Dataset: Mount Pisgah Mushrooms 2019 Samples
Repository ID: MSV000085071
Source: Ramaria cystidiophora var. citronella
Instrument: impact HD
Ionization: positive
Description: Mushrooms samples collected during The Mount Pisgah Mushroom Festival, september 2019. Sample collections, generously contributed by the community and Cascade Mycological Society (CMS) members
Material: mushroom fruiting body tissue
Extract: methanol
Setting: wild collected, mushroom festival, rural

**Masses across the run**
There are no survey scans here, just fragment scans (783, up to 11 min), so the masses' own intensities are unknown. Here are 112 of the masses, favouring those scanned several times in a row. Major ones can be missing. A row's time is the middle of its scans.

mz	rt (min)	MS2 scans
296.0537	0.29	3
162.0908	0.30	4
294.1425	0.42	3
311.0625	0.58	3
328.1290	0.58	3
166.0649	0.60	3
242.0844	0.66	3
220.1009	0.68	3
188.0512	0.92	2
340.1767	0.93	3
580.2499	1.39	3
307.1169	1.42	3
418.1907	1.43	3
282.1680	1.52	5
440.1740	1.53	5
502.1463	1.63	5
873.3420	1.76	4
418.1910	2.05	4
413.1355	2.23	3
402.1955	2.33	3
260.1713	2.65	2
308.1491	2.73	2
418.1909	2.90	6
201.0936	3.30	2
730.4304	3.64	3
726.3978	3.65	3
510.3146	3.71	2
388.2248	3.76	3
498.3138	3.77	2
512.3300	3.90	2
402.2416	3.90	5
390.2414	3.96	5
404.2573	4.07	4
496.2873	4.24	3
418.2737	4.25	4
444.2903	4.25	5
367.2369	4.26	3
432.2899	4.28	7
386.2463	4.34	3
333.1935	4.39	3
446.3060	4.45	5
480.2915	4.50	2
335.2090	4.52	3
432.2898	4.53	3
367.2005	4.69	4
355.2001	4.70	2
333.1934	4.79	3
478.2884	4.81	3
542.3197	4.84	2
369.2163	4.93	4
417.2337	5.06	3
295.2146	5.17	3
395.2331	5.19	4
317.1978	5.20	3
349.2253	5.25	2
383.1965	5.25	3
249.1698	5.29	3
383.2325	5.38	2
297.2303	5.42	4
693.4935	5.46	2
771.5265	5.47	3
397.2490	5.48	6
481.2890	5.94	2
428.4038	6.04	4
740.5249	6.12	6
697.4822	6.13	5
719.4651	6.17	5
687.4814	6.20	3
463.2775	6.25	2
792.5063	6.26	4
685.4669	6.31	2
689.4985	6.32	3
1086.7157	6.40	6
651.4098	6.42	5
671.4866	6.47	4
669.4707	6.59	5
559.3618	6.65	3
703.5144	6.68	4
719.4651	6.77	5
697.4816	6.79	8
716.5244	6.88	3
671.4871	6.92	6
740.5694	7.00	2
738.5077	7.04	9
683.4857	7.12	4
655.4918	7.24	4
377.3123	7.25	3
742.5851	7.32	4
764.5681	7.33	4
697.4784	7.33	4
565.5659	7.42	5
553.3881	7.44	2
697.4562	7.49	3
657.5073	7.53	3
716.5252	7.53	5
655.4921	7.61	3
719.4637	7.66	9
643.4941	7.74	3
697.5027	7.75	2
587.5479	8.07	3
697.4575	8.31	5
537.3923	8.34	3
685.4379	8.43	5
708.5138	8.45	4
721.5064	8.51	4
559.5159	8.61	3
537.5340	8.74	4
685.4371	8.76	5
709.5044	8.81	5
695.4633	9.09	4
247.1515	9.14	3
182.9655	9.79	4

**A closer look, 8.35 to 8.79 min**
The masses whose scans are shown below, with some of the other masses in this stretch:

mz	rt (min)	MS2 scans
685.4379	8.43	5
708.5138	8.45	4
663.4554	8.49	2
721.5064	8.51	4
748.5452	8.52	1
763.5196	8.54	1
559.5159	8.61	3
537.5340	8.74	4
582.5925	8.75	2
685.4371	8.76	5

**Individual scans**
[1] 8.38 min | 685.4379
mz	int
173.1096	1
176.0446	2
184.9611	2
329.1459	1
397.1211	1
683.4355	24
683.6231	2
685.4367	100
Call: Ion formula probably C42H63NaO4P+. Another ion of the same compound would help confirm this.

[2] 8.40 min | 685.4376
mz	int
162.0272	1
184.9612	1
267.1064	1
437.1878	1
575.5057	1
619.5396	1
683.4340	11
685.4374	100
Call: Ion formula C42H63NaO4P+; adduct and structure open. Another ion of the same compound would help confirm this.

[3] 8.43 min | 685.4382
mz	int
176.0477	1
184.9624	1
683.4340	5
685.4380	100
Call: Ion formula C42H63NaO4P+; adduct and structure open. Another ion of the same compound would help confirm this.

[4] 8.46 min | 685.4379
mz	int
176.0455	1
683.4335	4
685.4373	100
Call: Ion formula C42H63NaO4P+; adduct and structure open. Another ion of the same compound would help confirm this.

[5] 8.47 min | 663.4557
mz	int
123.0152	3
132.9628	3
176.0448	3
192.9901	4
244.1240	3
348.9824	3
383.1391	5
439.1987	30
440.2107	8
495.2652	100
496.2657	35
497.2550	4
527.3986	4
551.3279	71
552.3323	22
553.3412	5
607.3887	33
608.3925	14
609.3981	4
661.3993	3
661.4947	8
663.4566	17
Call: C42H63O4P, seen as [M+H]+. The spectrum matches Tris(2,4-di-tert-butylphenyl)phosphate, P(=O)(Oc1ccc(C(C)(C)C)cc1C(C)(C)C)(Oc1ccc(C(C)(C)C)cc1C(C)(C)C)Oc1ccc(C(C)(C)C)cc1C(C)(C)C (MSI level 2). Belongs to Organic acids and derivatives > Organic phosphoric acids and derivatives.
Annotated peaks: 663.4566 C42H64O4P+ precursor; 607.3887 C38H56O4P+; 551.3279 C34H48O4P+; 495.2652 C30H40O4P+; 383.1391 C22H24O4P+

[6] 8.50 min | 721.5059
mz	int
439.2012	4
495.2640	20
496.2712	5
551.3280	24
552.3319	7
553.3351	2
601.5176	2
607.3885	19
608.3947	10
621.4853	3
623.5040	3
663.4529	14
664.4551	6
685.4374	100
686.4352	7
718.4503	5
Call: Ion formula probably C44H70N2O4P+. Another ion of the same compound would help confirm this. Some main peaks are unassigned, so the spectrum may be mixed.

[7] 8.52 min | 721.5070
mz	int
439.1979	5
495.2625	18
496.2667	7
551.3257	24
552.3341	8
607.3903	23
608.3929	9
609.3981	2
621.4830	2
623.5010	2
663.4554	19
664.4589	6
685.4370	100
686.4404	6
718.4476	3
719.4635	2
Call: Ion formula probably C44H70N2O4P+. Another ion of the same compound would help confirm this. Some main peaks are unassigned, so the spectrum may be mixed.

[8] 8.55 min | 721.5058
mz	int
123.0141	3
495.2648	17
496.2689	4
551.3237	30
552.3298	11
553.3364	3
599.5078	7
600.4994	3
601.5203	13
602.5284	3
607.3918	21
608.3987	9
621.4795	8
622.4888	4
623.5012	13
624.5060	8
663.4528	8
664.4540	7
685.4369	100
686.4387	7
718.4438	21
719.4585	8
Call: Ion formula probably C44H70N2O4P+. Another ion of the same compound would help confirm this. Some main peaks are unassigned, so the spectrum may be mixed.

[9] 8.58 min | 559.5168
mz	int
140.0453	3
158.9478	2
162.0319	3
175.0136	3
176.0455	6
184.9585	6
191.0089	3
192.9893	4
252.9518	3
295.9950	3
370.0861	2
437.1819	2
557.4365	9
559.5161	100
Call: Likely inorganic or metal-containing ion. This scan alone may not settle the call. Estimated probability 0.78.

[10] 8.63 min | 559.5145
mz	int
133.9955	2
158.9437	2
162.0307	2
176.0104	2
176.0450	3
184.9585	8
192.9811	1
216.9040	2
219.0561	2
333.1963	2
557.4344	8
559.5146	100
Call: Likely inorganic or metal-containing ion. This scan alone may not settle the call. Estimated probability 0.69.

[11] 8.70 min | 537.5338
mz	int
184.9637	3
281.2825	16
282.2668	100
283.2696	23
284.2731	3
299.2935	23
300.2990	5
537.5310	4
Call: Formula candidates: C34H69N2O2+, score 0.18. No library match.

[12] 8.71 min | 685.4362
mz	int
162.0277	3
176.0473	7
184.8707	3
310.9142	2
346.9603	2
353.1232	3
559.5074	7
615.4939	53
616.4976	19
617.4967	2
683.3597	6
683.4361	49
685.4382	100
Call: Ion formula probably C42H63NaO4P+. Another ion of the same compound would help confirm this.

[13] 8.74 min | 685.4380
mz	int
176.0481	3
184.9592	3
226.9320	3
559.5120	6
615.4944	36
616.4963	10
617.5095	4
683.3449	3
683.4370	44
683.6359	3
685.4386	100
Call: Ion formula probably C42H63NaO4P+. Another ion of the same compound would help confirm this.

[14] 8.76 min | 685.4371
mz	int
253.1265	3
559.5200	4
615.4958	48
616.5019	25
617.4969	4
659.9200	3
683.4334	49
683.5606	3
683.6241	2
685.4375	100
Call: Ion formula probably C42H63NaO4P+. Another ion of the same compound would help confirm this. Some main peaks are unassigned, so the spectrum may be mixed.

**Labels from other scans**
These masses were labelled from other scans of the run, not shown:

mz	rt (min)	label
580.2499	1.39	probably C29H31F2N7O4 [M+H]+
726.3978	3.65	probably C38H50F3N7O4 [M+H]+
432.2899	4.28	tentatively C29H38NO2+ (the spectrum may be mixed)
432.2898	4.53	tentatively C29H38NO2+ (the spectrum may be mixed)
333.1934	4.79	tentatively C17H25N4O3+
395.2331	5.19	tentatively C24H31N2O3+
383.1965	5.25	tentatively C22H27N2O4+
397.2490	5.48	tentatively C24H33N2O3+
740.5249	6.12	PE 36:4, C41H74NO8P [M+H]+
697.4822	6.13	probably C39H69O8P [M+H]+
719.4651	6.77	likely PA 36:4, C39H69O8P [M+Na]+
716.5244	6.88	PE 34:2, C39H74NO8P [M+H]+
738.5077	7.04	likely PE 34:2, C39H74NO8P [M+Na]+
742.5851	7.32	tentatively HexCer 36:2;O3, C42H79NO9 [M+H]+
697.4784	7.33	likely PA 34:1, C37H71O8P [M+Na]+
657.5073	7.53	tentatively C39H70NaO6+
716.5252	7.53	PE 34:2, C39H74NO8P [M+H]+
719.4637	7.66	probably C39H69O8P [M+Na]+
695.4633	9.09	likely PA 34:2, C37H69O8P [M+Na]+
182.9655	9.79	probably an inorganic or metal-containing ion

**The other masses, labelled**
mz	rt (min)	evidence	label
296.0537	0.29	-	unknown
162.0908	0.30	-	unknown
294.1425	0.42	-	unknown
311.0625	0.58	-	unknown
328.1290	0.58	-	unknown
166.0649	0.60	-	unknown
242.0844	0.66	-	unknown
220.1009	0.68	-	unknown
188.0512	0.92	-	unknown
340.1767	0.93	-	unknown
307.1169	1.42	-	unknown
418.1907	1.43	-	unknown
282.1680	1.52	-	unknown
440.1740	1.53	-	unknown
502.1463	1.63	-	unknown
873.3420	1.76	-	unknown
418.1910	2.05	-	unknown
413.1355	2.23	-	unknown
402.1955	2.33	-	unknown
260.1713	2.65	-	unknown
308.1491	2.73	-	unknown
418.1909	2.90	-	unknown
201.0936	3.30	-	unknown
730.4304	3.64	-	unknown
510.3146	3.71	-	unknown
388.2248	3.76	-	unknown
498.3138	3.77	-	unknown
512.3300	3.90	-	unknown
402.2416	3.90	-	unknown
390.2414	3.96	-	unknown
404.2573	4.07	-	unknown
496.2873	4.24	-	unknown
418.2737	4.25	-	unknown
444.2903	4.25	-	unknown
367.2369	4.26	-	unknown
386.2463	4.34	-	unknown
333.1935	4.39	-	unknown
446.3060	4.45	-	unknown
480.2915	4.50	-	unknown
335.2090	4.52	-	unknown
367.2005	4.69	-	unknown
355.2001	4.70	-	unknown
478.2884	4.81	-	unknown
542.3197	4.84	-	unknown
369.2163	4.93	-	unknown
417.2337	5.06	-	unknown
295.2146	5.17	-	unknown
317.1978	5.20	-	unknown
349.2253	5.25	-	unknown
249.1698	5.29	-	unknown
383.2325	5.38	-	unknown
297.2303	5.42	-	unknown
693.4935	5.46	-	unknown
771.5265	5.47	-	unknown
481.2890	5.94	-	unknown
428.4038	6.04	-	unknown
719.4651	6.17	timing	probably [M+Na]+ of the molecule that gives 697.4822 (C39H69O8P)
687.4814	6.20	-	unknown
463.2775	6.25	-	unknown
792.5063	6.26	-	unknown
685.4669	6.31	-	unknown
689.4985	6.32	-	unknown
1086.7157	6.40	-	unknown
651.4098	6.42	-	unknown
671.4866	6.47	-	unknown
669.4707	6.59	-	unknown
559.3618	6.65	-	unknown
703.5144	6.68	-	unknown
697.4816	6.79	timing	probably [M+H]+ of the molecule that gives 719.4651 (likely PA 36:4)
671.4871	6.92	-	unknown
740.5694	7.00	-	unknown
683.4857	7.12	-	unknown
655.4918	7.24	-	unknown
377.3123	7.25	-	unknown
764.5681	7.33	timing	probably [M+Na]+ of the molecule that gives 742.5851 (tentatively HexCer 36:2;O3)
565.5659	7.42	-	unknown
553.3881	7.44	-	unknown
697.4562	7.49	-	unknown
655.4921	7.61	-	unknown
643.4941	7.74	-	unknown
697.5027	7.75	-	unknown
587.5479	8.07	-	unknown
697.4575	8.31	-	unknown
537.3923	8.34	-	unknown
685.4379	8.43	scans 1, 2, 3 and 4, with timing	probably [M+Na]+ of the molecule that gives 663.4554 (putatively Tris(2,4-di-tert-butylphenyl)phosphate), usually a lab contaminant
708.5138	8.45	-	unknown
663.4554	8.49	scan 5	putatively Tris(2,4-di-tert-butylphenyl)phosphate, C42H63O4P [M+H]+, usually a lab contaminant
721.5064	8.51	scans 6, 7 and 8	tentatively C44H70N2O4P+ (the spectrum may be mixed)
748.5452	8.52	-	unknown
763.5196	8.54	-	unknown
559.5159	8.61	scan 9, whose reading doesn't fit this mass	unknown
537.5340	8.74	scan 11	unknown
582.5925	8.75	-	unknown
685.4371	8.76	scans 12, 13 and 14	tentatively C42H63NaO4P+
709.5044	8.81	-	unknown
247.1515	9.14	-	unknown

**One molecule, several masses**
- At 6.13 min, 2 masses probably come from one molecule, C39H69O8P: 697.4822 [M+H]+ and 719.4651 [M+Na]+.
- At 6.77 min, 2 masses probably come from one molecule, likely PA 36:4 (C39H69O8P): 719.4651 [M+Na]+ and 697.4816 [M+H]+.
- At 7.32 min, 2 masses probably come from one molecule, tentatively HexCer 36:2;O3 (C42H79NO9): 742.5851 [M+H]+ and 764.5681 [M+Na]+.
- At 8.49 min, 2 masses probably come from one molecule, putatively Tris(2,4-di-tert-butylphenyl)phosphate (C42H63O4P), usually a lab contaminant: 663.4554 [M+H]+ and 685.4379 [M+Na]+.